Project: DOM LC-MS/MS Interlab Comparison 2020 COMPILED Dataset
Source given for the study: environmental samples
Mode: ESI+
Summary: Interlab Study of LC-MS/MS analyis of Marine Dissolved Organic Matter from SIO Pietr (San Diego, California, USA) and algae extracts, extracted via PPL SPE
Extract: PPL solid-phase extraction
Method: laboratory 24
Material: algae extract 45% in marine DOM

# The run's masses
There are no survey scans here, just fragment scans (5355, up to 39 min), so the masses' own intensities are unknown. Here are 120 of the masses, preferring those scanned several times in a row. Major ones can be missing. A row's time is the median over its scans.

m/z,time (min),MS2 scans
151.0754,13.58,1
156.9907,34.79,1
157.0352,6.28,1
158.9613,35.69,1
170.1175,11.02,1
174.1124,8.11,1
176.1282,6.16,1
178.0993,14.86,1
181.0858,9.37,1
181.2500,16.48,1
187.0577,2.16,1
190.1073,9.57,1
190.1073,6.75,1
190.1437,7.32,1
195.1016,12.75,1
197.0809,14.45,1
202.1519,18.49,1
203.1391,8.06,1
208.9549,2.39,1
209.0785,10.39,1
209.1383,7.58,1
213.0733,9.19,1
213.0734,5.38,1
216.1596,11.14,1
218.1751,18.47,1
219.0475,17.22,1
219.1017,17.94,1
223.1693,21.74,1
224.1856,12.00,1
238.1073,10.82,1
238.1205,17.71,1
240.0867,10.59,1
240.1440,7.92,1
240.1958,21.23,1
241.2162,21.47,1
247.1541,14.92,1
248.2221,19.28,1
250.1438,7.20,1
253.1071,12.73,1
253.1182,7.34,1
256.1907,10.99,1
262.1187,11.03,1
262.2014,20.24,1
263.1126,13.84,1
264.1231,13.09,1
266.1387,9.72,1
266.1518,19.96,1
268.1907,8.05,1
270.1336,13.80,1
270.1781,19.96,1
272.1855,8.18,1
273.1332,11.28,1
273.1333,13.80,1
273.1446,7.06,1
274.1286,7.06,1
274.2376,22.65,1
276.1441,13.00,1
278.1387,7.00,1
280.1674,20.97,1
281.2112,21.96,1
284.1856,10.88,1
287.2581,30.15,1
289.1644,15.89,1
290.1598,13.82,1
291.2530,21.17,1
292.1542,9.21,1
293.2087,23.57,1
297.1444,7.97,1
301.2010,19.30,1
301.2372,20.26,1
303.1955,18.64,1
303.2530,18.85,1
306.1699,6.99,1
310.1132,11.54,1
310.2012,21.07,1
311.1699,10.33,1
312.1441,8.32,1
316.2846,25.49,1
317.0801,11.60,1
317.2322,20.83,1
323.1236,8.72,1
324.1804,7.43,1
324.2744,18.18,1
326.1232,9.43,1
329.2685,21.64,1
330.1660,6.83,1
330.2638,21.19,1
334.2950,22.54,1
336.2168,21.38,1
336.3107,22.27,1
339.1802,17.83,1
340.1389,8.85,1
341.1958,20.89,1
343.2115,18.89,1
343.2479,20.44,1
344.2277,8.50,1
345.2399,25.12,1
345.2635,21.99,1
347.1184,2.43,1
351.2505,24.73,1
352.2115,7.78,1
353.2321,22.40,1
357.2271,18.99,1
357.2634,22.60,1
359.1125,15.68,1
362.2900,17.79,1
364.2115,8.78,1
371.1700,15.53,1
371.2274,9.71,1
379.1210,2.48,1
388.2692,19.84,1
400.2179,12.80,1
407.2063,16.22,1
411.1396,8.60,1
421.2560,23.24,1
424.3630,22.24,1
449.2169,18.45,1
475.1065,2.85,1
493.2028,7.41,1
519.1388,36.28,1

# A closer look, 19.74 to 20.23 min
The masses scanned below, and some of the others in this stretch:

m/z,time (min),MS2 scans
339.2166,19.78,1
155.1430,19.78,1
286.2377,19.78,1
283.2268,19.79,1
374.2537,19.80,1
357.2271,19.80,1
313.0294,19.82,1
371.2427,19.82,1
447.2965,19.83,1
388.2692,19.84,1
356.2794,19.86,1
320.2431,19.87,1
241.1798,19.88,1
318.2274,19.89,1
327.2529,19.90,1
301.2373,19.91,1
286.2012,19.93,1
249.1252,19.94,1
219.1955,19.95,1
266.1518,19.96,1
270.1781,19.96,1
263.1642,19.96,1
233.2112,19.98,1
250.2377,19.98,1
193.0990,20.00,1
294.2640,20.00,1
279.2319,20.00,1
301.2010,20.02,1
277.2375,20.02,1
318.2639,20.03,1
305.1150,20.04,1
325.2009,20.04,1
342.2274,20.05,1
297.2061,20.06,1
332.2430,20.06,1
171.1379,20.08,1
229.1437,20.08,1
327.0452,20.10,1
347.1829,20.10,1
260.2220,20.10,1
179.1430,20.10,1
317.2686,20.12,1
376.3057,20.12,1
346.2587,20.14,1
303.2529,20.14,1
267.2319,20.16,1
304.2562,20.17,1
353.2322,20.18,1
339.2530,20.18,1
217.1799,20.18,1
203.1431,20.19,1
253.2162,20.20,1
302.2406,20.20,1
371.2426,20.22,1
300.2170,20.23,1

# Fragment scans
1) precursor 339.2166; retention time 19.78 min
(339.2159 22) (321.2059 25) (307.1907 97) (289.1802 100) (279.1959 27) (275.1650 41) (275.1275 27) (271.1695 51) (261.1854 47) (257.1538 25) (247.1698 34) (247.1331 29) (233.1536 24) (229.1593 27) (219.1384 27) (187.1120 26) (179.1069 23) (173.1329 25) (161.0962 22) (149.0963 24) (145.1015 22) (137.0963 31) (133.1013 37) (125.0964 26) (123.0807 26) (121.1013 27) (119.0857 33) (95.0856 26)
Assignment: The ion is C19H31O5+. (p = 1.00).
Assigned peaks: 339.2159: C19H31O5+ precursor; 321.2059: C19H29O4+; 307.1907: C18H27O4+; 289.1802: C18H25O3+; 279.1959: C17H27O3+; 275.1650: C17H23O3+; 271.1695: C18H23O2+; 261.1854: C17H25O2+; 257.1538: C17H21O2+; 247.1698: C16H23O2+; 233.1536: C15H21O2+; 229.1593: C16H21O+; 219.1384: C14H19O2+; 179.1069: C11H15O2+; 173.1329: C13H17+; 161.0962: C11H13O+; 149.0963: C10H13O+; 145.1015: C11H13+; 137.0963: C9H13O+; 133.1013: C10H13+; 125.0964: C8H13O+; 123.0807: C8H11O+; 121.1013: C9H13+; 119.0857: C9H11+; 95.0856: C7H11+

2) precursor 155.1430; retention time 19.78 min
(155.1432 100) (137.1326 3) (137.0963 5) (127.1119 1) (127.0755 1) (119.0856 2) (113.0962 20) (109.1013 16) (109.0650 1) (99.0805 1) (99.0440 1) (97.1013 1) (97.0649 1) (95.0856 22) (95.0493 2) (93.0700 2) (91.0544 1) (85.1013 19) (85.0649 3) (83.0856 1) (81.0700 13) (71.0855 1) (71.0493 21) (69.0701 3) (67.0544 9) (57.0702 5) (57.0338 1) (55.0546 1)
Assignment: The ion is C10H19O+. (p = 1.00).
Assigned peaks: 155.1432: C10H19O+ precursor; 137.1326: C10H17+; 127.1119: C8H15O+; 113.0962: C7H13O+; 109.1013: C8H13+; 99.0805: C6H11O+; 97.1013: C7H13+; 97.0649: C6H9O+; 95.0856: C7H11+; 93.0700: C7H9+; 85.1013: C6H13+; 85.0649: C5H9O+; 83.0856: C6H11+; 81.0700: C6H9+; 71.0493: C4H7O+; 69.0701: C5H9+; 67.0544: C5H7+; 57.0702: C4H9+; 57.0338: C3H5O+; 55.0546: C4H7+

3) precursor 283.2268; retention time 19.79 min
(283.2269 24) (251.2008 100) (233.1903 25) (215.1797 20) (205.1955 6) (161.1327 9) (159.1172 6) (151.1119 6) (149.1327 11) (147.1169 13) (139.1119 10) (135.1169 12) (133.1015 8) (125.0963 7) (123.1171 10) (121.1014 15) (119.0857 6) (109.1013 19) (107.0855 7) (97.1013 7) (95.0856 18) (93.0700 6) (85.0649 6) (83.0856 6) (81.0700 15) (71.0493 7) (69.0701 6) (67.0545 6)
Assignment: The ion is C17H31O3+. (p = 0.99).
Assigned peaks: 283.2269: C17H31O3+ precursor; 251.2008: C16H27O2+; 233.1903: C16H25O+; 215.1797: C16H23+; 205.1955: C15H25+; 151.1119: C10H15O+; 149.1327: C11H17+; 147.1169: C11H15+; 139.1119: C9H15O+; 135.1169: C10H15+; 133.1015: C10H13+; 125.0963: C8H13O+; 123.1171: C9H15+; 121.1014: C9H13+; 119.0857: C9H11+; 109.1013: C8H13+; 107.0855: C8H11+; 97.1013: C7H13+; 95.0856: C7H11+; 93.0700: C7H9+; 85.0649: C5H9O+; 83.0856: C6H11+; 81.0700: C6H9+; 71.0493: C4H7O+; 69.0701: C5H9+; 67.0545: C5H7+

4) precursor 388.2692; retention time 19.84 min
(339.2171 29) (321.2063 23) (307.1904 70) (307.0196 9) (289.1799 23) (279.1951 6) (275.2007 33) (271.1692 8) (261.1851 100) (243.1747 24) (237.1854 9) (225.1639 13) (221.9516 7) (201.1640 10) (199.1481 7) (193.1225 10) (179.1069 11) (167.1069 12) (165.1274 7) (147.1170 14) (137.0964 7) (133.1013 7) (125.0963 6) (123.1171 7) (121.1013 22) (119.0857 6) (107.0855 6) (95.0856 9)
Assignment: Likely formula C20H34O6 ([M+NH4]+, ion C20H38NO6+). (p = 0.96).
Assigned peaks: 339.2171: C19H31O5+; 321.2063: C19H29O4+; 307.1904: C18H27O4+; 289.1799: C18H25O3+; 279.1951: C17H27O3+; 275.2007: C18H27O2+; 271.1692: C18H23O2+; 261.1851: C17H25O2+; 243.1747: C17H23O+; 237.1854: C15H25O2+; 225.1639: C17H21+; 201.1640: C15H21+; 199.1481: C15H19+; 193.1225: C12H17O2+; 179.1069: C11H15O2+; 167.1069: C10H15O2+; 165.1274: C11H17O+; 147.1170: C11H15+; 137.0964: C9H13O+; 133.1013: C10H13+; 125.0963: C8H13O+; 123.1171: C9H15+; 121.1013: C9H13+; 119.0857: C9H11+; 107.0855: C8H11+; 95.0856: C7H11+

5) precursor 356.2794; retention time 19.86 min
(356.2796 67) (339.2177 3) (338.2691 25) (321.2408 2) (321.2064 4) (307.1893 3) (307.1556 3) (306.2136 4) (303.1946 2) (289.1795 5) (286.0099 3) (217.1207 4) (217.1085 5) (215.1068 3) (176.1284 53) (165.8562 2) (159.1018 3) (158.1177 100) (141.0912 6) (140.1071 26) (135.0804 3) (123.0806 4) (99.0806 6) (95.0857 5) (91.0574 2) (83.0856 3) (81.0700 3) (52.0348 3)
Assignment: The ion is C20H38NO4+. (p = 1.00).
Assigned peaks: 356.2796: C20H38NO4+ precursor; 338.2691: C20H36NO3+; 176.1284: C8H18NO3+; 158.1177: C8H16NO2+; 141.0912: C8H13O2+; 140.1071: C8H14NO+; 99.0806: C6H11O+; 95.0857: C7H11+

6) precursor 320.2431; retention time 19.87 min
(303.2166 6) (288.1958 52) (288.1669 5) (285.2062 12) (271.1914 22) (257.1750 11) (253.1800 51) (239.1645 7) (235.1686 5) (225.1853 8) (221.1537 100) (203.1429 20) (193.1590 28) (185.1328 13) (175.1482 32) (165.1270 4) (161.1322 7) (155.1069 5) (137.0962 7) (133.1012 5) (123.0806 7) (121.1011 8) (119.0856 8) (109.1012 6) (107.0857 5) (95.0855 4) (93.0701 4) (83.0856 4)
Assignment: Likely formula C16H30O5 ([M+NH4]+, ion C16H34NO5+). (p = 0.99).
Assigned peaks: 303.2166: C16H31O5+; 285.2062: C16H29O4+; 271.1914: C15H27O4+; 257.1750: C14H25O4+; 253.1800: C15H25O3+; 239.1645: C14H23O3+; 235.1686: C15H23O2+; 225.1853: C14H25O2+; 221.1537: C14H21O2+; 203.1429: C14H19O+; 193.1590: C13H21O+; 175.1482: C13H19+; 161.1322: C12H17+; 155.1069: C9H15O2+; 137.0962: C9H13O+; 133.1012: C10H13+; 123.0806: C8H11O+; 121.1011: C9H13+; 119.0856: C9H11+; 109.1012: C8H13+; 107.0857: C8H11+; 95.0855: C7H11+; 83.0856: C6H11+

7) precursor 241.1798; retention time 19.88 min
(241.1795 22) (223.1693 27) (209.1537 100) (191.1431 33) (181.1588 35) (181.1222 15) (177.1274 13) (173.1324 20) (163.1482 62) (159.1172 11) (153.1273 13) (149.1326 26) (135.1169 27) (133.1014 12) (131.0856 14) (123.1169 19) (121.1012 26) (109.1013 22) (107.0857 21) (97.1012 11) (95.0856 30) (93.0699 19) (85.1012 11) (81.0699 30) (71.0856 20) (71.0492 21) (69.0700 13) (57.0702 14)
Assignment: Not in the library, but it fragments like Methyl jasmonate (CCC=CCC1C(=O)CCC1CC(=O)OC) offset by +16.0313 = +CH4. Likely C14H24O3, observed as [M+H]+. The scaffold is a hypothesis.
Assigned peaks: 241.1795: C14H25O3+ precursor; 223.1693: C14H23O2+; 209.1537: C13H21O2+; 191.1431: C13H19O+; 181.1588: C12H21O+; 181.1222: C11H17O2+; 163.1482: C12H19+; 149.1326: C11H17+; 135.1169: C10H15+; 131.0856: C10H11+; 123.1169: C9H15+; 121.1012: C9H13+; 109.1013: C8H13+; 107.0857: C8H11+; 97.1012: C7H13+; 95.0856: C7H11+; 93.0699: C7H9+; 85.1012: C6H13+; 81.0699: C6H9+; 71.0856: C5H11+; 69.0700: C5H9+; 57.0702: C4H9+

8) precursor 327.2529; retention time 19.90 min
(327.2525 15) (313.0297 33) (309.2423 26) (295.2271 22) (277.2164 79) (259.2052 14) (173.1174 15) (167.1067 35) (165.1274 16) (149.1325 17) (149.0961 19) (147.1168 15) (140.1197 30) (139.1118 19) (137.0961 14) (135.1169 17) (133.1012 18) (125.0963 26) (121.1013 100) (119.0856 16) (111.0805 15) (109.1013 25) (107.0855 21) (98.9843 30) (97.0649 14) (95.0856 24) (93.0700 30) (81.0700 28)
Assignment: Likely formula C19H34O4 ([M+H]+, ion C19H35O4+). (p = 0.85).
Assigned peaks: 327.2525: C19H35O4+ precursor; 309.2423: C19H33O3+; 295.2271: C18H31O3+; 277.2164: C18H29O2+; 259.2052: C18H27O+; 173.1174: C9H17O3+; 167.1067: C10H15O2+; 165.1274: C11H17O+; 149.1325: C11H17+; 149.0961: C10H13O+; 147.1168: C11H15+; 139.1118: C9H15O+; 137.0961: C9H13O+; 135.1169: C10H15+; 133.1012: C10H13+; 125.0963: C8H13O+; 121.1013: C9H13+; 119.0856: C9H11+; 111.0805: C7H11O+; 109.1013: C8H13+; 107.0855: C8H11+; 97.0649: C6H9O+; 95.0856: C7H11+; 93.0700: C7H9+; 81.0700: C6H9+

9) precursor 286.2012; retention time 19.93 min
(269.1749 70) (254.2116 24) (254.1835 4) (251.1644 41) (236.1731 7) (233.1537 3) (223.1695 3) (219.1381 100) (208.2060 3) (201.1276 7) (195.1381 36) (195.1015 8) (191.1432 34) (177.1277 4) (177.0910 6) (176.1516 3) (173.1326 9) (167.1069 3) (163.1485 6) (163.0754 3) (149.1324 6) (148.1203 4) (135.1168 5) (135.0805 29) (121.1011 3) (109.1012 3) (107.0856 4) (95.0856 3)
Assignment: The ion is C15H28NO4+. (p = 1.00).
Assigned peaks: 269.1749: C15H25O4+; 251.1644: C15H23O3+; 219.1381: C14H19O2+; 201.1276: C14H17O+; 195.1381: C12H19O2+; 191.1432: C13H19O+; 177.1277: C12H17O+; 173.1326: C13H17+; 163.1485: C12H19+; 149.1324: C11H17+; 135.1168: C10H15+; 135.0805: C9H11O+; 107.0856: C8H11+

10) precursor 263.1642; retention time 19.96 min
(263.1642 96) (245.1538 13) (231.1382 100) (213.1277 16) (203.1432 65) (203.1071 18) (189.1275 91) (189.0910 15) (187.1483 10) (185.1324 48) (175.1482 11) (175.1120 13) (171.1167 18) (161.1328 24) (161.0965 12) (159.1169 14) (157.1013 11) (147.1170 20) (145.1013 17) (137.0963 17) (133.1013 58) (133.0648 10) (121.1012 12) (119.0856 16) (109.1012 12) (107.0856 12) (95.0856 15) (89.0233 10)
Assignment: The ion is C16H23O3+. (p = 1.00).
Assigned peaks: 263.1642: C16H23O3+ precursor; 245.1538: C16H21O2+; 231.1382: C15H19O2+; 213.1277: C15H17O+; 203.1432: C14H19O+; 203.1071: C13H15O2+; 189.1275: C13H17O+; 189.0910: C12H13O2+; 187.1483: C14H19+; 185.1324: C14H17+; 175.1482: C13H19+; 175.1120: C12H15O+; 171.1167: C13H15+; 161.1328: C12H17+; 161.0965: C11H13O+; 159.1169: C12H15+; 157.1013: C12H13+; 147.1170: C11H15+; 145.1013: C11H13+; 137.0963: C9H13O+; 133.1013: C10H13+; 133.0648: C9H9O+; 121.1012: C9H13+; 119.0856: C9H11+; 109.1012: C8H13+; 107.0856: C8H11+; 95.0856: C7H11+; 89.0233: C3H5O3+

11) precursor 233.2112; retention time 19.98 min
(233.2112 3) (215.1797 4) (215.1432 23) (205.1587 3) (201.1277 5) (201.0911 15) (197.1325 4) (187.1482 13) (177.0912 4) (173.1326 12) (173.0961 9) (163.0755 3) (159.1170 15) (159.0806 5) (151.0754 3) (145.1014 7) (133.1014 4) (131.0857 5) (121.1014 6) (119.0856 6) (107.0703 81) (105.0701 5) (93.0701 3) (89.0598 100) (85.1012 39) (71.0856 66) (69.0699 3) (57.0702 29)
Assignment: Likely formula C13H28O3 ([M+H]+, ion C13H29O3+). (p = 0.98). Likely class: Organooxygen compounds.
Assigned peaks: 233.2112: C13H29O3+ precursor; 121.1014: C9H13+; 107.0703: C4H11O3+; 85.1012: C6H13+; 71.0856: C5H11+; 57.0702: C4H9+
Ranked candidates for C13H28O3 [M+H]+: 2-(2-nonoxyethoxy)ethanol, CCCCCCCCCOCCOCCO (33%); 2-[2-(7-methyloctoxy)ethoxy]ethanol, CC(C)CCCCCCOCCOCCO (3%); something else (64%)

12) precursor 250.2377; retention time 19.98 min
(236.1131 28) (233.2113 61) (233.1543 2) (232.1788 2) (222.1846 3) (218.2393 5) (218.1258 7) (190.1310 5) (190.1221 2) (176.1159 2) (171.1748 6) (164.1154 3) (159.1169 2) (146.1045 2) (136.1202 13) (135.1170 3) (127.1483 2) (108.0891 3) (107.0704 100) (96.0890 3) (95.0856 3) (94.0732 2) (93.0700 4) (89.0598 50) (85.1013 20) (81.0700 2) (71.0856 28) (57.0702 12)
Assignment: Comes out with scan 11, and the two masses fit one molecule, C13H28O3, as [M+H]+ there and [M+NH4]+ here. So this ion is probably C13H32NO3+.
Assigned peaks: 233.2113: C13H29O3+; 171.1748: C11H23O+; 107.0704: C4H11O3+; 85.1013: C6H13+; 71.0856: C5H11+; 57.0702: C4H9+
Ranked candidates for C13H28O3 [M+NH4]+: 2-(2-nonoxyethoxy)ethanol, CCCCCCCCCOCCOCCO (41%); 2-[2-(7-methyloctoxy)ethoxy]ethanol, CC(C)CCCCCCOCCOCCO (9%); 2-[2-(6-methyloctoxy)ethoxy]ethanol, CCC(C)CCCCCOCCOCCO (4%); something else (46%)

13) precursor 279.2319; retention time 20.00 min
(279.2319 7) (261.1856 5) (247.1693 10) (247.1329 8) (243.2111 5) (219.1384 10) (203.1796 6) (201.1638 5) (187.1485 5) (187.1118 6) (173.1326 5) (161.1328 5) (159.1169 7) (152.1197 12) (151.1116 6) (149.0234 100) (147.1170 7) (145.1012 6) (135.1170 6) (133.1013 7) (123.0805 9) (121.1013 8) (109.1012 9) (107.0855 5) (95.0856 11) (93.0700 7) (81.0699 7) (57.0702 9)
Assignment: The ion is C18H31O2+. Some main peaks are unassigned, so the spectrum may be mixed.

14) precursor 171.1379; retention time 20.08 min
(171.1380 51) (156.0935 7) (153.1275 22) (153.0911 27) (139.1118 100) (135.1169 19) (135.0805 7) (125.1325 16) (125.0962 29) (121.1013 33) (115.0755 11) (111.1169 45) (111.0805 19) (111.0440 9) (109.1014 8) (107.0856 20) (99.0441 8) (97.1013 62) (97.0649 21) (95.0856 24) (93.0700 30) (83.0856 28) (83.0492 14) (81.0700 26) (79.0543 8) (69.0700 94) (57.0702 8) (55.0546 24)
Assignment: The ion is C10H19O2+. (p = 1.00).
Assigned peaks: 171.1380: C10H19O2+ precursor; 153.1275: C10H17O+; 139.1118: C9H15O+; 135.1169: C10H15+; 125.1325: C9H17+; 125.0962: C8H13O+; 121.1013: C9H13+; 115.0755: C6H11O2+; 111.1169: C8H15+; 111.0805: C7H11O+; 109.1014: C8H13+; 107.0856: C8H11+; 99.0441: C5H7O2+; 97.1013: C7H13+; 97.0649: C6H9O+; 95.0856: C7H11+; 93.0700: C7H9+; 83.0856: C6H11+; 83.0492: C5H7O+; 81.0700: C6H9+; 79.0543: C6H7+; 69.0700: C5H9+; 57.0702: C4H9+; 55.0546: C4H7+

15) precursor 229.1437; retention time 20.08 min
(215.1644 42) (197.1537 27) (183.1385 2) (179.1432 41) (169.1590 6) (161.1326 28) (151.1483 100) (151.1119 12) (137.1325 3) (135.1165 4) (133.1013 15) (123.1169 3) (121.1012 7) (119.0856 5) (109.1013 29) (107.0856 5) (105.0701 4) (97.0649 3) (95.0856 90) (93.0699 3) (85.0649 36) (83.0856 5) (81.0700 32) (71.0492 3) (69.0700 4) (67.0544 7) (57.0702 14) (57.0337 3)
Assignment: Likely formula C12H20O4 ([M+H]+, ion C12H21O4+). (p = 0.86).
Assigned peaks: 151.1483: C11H19+; 151.1119: C10H15O+; 135.1165: C10H15+; 133.1013: C10H13+; 121.1012: C9H13+; 119.0856: C9H11+; 109.1013: C8H13+; 107.0856: C8H11+; 105.0701: C8H9+; 95.0856: C7H11+; 85.0649: C5H9O+; 83.0856: C6H11+; 81.0700: C6H9+; 69.0700: C5H9+; 67.0544: C5H7+; 57.0702: C4H9+

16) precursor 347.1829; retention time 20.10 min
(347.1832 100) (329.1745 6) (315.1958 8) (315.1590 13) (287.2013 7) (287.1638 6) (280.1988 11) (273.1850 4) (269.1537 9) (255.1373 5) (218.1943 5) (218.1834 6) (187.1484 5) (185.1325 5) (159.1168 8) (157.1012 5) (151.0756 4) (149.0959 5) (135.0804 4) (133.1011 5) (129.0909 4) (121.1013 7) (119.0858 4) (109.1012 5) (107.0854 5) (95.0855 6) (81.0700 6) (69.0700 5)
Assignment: Likely formula C18H28O5 ([M+Na]+, ion C18H28NaO5+). This ion alone may not settle the call. (p = 0.91).
Assigned peaks: 347.1832: C18H28NaO5+ precursor; 287.1638: C18H23O3+; 273.1850: C18H25O2+; 269.1537: C18H21O2+; 255.1373: C17H19O2+; 187.1484: C14H19+; 185.1325: C14H17+; 159.1168: C12H15+; 157.1012: C12H13+; 151.0756: C9H11O2+; 149.0959: C10H13O+; 135.0804: C9H11O+; 133.1011: C10H13+; 129.0909: C7H13O2+; 121.1013: C9H13+; 119.0858: C9H11+; 109.1012: C8H13+; 107.0854: C8H11+; 95.0855: C7H11+; 81.0700: C6H9+; 69.0700: C5H9+

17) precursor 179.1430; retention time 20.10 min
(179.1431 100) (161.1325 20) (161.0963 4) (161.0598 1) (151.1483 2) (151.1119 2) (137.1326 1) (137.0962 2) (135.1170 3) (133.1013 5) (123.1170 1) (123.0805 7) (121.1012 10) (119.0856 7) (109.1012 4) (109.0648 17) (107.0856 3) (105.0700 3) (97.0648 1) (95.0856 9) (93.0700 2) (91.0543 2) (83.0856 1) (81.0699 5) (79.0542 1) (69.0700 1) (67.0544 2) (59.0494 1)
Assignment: The ion is C12H19O+. (p = 1.00).
Assigned peaks: 179.1431: C12H19O+ precursor; 161.1325: C12H17+; 151.1483: C11H19+; 151.1119: C10H15O+; 137.1326: C10H17+; 137.0962: C9H13O+; 135.1170: C10H15+; 133.1013: C10H13+; 123.1170: C9H15+; 123.0805: C8H11O+; 121.1012: C9H13+; 119.0856: C9H11+; 109.1012: C8H13+; 109.0648: C7H9O+; 107.0856: C8H11+; 105.0700: C8H9+; 95.0856: C7H11+; 93.0700: C7H9+; 91.0543: C7H7+; 83.0856: C6H11+; 81.0699: C6H9+; 69.0700: C5H9+; 67.0544: C5H7+; 59.0494: C3H7O+

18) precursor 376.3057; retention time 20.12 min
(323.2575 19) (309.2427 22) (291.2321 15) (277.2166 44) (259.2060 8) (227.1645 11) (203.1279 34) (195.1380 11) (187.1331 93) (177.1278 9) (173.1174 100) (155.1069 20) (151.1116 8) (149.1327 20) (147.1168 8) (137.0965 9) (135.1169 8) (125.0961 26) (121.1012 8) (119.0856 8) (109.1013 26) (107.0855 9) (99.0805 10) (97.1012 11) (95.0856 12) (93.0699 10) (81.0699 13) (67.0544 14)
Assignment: Likely formula C20H38O5 ([M+NH4]+, ion C20H42NO5+). (p = 0.96).
Assigned peaks: 323.2575: C20H35O3+; 309.2427: C19H33O3+; 291.2321: C19H31O2+; 277.2166: C18H29O2+; 259.2060: C18H27O+; 203.1279: C10H19O4+; 195.1380: C12H19O2+; 187.1331: C10H19O3+; 177.1278: C12H17O+; 173.1174: C9H17O3+; 155.1069: C9H15O2+; 151.1116: C10H15O+; 149.1327: C11H17+; 147.1168: C11H15+; 137.0965: C9H13O+; 135.1169: C10H15+; 125.0961: C8H13O+; 121.1012: C9H13+; 119.0856: C9H11+; 109.1013: C8H13+; 107.0855: C8H11+; 99.0805: C6H11O+; 97.1012: C7H13+; 95.0856: C7H11+; 93.0699: C7H9+; 81.0699: C6H9+; 67.0544: C5H7+

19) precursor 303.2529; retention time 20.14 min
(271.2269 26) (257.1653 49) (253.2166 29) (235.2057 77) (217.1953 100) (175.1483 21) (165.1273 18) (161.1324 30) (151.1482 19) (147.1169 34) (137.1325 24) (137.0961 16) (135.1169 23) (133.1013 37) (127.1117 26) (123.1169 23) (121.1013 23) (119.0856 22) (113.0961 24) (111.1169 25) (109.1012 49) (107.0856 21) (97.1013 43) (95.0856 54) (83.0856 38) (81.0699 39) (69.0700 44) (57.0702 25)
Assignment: Likely formula C17H34O4 ([M+H]+, ion C17H35O4+). (p = 0.98). Likely class: Fatty Acyls.
Assigned peaks: 271.2269: C16H31O3+; 253.2166: C16H29O2+; 235.2057: C16H27O+; 217.1953: C16H25+; 165.1273: C11H17O+; 161.1324: C12H17+; 151.1482: C11H19+; 147.1169: C11H15+; 137.1325: C10H17+; 137.0961: C9H13O+; 135.1169: C10H15+; 133.1013: C10H13+; 127.1117: C8H15O+; 123.1169: C9H15+; 121.1013: C9H13+; 119.0856: C9H11+; 113.0961: C7H13O+; 111.1169: C8H15+; 109.1012: C8H13+; 107.0856: C8H11+; 97.1013: C7H13+; 95.0856: C7H11+; 83.0856: C6H11+; 81.0699: C6H9+; 69.0700: C5H9+; 57.0702: C4H9+

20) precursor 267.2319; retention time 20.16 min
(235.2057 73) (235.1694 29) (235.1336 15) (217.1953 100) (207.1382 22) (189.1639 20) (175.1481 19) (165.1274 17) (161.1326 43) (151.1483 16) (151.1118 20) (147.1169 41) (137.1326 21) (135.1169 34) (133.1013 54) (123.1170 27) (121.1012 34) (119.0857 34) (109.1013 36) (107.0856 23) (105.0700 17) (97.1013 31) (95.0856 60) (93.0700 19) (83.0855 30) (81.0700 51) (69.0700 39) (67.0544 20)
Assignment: Tentatively the lipid FA 16:1;O methyl ester (C17H32O3, [M+H-H2O]+). (p = 0.55).
Assigned peaks: 235.2057: C16H27O+; 217.1953: C16H25+; 189.1639: C14H21+; 165.1274: C11H17O+; 151.1483: C11H19+; 151.1118: C10H15O+; 137.1326: C10H17+; 135.1169: C10H15+; 133.1013: C10H13+; 123.1170: C9H15+; 121.1012: C9H13+; 119.0857: C9H11+; 109.1013: C8H13+; 107.0856: C8H11+; 105.0700: C8H9+; 97.1013: C7H13+; 95.0856: C7H11+; 93.0700: C7H9+; 83.0855: C6H11+; 81.0700: C6H9+; 69.0700: C5H9+; 67.0544: C5H7+

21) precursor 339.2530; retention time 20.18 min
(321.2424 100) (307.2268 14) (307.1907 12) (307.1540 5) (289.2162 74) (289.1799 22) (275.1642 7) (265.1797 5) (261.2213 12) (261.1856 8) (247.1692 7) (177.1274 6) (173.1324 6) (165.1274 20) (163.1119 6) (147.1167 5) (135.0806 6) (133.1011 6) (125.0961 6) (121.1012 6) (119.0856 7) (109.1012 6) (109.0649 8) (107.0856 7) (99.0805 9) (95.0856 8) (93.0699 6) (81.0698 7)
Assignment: Likely formula C20H34O4 ([M+H]+, ion C20H35O4+). (p = 0.95).
Assigned peaks: 321.2424: C20H33O3+; 307.2268: C19H31O3+; 289.2162: C19H29O2+; 265.1797: C16H25O3+; 261.2213: C18H29O+; 261.1856: C17H25O2+; 177.1274: C12H17O+; 173.1324: C13H17+; 165.1274: C11H17O+; 163.1119: C11H15O+; 147.1167: C11H15+; 135.0806: C9H11O+; 133.1011: C10H13+; 125.0961: C8H13O+; 121.1012: C9H13+; 119.0856: C9H11+; 109.1012: C8H13+; 109.0649: C7H9O+; 107.0856: C8H11+; 99.0805: C6H11O+; 95.0856: C7H11+; 93.0699: C7H9+; 81.0698: C6H9+

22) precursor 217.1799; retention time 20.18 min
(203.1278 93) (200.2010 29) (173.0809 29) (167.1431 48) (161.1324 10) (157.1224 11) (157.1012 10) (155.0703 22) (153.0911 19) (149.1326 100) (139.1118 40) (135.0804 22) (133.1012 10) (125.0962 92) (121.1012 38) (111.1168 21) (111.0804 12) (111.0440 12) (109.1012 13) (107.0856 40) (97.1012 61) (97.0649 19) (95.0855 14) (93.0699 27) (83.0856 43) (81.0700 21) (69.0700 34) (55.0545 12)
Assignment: Likely formula C12H24O3 ([M+H]+, ion C12H25O3+). (p = 0.93).
Assigned peaks: 167.1431: C11H19O+; 157.1224: C9H17O2+; 149.1326: C11H17+; 139.1118: C9H15O+; 133.1012: C10H13+; 121.1012: C9H13+; 111.1168: C8H15+; 111.0804: C7H11O+; 109.1012: C8H13+; 107.0856: C8H11+; 97.1012: C7H13+; 97.0649: C6H9O+; 95.0855: C7H11+; 93.0699: C7H9+; 83.0856: C6H11+; 81.0700: C6H9+; 69.0700: C5H9+; 55.0545: C4H7+

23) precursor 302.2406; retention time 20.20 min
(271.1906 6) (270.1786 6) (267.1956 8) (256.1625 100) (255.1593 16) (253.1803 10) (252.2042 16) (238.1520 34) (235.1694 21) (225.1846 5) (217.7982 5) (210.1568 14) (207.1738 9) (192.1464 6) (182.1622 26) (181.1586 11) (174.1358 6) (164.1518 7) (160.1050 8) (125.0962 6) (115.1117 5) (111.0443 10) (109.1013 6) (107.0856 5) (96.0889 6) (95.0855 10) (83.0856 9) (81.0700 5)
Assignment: Tentative composition C17H33O4+. The selected precursor is its M+1 isotope peak.

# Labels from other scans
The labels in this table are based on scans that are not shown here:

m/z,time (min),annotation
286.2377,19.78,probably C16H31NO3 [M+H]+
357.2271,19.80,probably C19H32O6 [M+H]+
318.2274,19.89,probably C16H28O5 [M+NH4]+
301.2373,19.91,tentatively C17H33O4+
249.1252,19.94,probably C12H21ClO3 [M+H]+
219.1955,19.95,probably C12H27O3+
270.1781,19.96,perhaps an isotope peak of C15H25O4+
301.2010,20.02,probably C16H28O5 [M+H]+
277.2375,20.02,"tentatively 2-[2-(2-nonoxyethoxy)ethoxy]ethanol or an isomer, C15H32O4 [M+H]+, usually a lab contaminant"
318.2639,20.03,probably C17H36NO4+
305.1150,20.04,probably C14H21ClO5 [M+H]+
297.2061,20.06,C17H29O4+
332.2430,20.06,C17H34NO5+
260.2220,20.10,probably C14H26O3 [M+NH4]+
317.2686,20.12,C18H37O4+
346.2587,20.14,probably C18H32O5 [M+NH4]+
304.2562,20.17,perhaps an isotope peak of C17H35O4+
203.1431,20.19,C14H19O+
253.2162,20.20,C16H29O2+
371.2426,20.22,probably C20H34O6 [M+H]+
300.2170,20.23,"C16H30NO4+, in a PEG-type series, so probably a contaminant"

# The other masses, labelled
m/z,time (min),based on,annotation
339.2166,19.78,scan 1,C19H31O5+
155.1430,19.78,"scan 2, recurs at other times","C10H19O+ (perhaps background, or a peak's tail)"
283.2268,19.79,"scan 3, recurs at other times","C17H31O3+ (perhaps background, or a peak's tail)"
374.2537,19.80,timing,probably [M+NH4]+ of the molecule that gives 357.2271 (C19H32O6)
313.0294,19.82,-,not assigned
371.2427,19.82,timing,"probably [M+H]+ of the molecule that gives 388.2692 (C20H34O6), in a PEG-type series, so probably a contaminant"
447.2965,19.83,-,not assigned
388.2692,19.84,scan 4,"probably C20H34O6 [M+NH4]+, in a PEG-type series, so probably a contaminant"
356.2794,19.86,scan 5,C20H38NO4+
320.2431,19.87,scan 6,probably C16H30O5 [M+NH4]+
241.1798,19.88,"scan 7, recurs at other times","probably C14H24O3 [M+H]+ (perhaps background, or a peak's tail)"
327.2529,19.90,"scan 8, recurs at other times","probably C19H34O4 [M+H]+ (perhaps background, or a peak's tail)"
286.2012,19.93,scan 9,C15H28NO4+
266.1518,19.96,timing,probably [M+NH4]+ of the molecule that gives 249.1252 (C12H21ClO3)
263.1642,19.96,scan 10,C16H23O3+
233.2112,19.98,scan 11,probably C13H28O3 [M+H]+
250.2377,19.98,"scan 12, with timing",probably [M+NH4]+ of the molecule that gives 233.2112 (C13H28O3)
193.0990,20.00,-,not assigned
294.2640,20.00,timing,"probably [M+NH4]+ of the molecule that gives 277.2375 (tentatively 2-[2-(2-nonoxyethoxy)ethoxy]ethanol or an isomer), usually a lab contaminant"
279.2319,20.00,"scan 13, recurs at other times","probably C18H31O2+ (the spectrum may be mixed) (perhaps background, or a peak's tail)"
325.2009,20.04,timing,probably [M+H]+ of the molecule that gives 347.1829 (C18H28O5)
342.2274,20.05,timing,probably [M+NH4]+ of the molecule that gives 347.1829 (C18H28O5)
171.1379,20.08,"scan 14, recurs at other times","C10H19O2+ (perhaps background, or a peak's tail)"
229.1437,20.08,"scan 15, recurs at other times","probably C12H20O4 [M+H]+ (perhaps background, or a peak's tail)"
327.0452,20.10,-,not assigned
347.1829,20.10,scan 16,probably C18H28O5 [M+Na]+
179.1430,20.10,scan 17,C12H19O+
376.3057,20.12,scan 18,probably C20H38O5 [M+NH4]+
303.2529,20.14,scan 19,probably C17H34O4 [M+H]+
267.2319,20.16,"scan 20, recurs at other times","tentatively FA 16:1;O methyl ester, C17H32O3 [M+H-H2O]+ (perhaps background, or a peak's tail)"
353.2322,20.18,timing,probably [M+H-H2O]+ of the molecule that gives 371.2426 (C20H34O6)
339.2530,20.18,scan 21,probably C20H34O4 [M+H]+
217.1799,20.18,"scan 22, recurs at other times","probably C12H24O3 [M+H]+ (perhaps background, or a peak's tail)"
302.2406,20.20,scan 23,perhaps an isotope peak of C17H33O4+

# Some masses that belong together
- At 19.80 min, 2 masses probably come from one molecule, C19H32O6: 357.2271 [M+H]+ and 374.2537 [M+NH4]+.
- At 19.84 min, 2 masses probably come from one molecule, C20H34O6, in a PEG-type series, so probably a contaminant: 388.2692 [M+NH4]+ and 371.2427 [M+H]+.
- At 19.94 min, 2 masses probably come from one molecule, C12H21ClO3: 249.1252 [M+H]+ and 266.1518 [M+NH4]+.
- At 19.98 min, 2 masses probably come from one molecule, C13H28O3: 233.2112 [M+H]+ and 250.2377 [M+NH4]+.
- At 20.02 min, 2 masses probably come from one molecule, tentatively 2-[2-(2-nonoxyethoxy)ethoxy]ethanol or an isomer (C15H32O4), usually a lab contaminant: 277.2375 [M+H]+ and 294.2640 [M+NH4]+.
- At 20.10 min, 3 masses probably come from one molecule, C18H28O5: 347.1829 [M+Na]+, 325.2009 [M+H]+ and 342.2274 [M+NH4]+.
- At 20.22 min, 2 masses probably come from one molecule, C20H34O6: 371.2426 [M+H]+ and 353.2322 [M+H-H2O]+.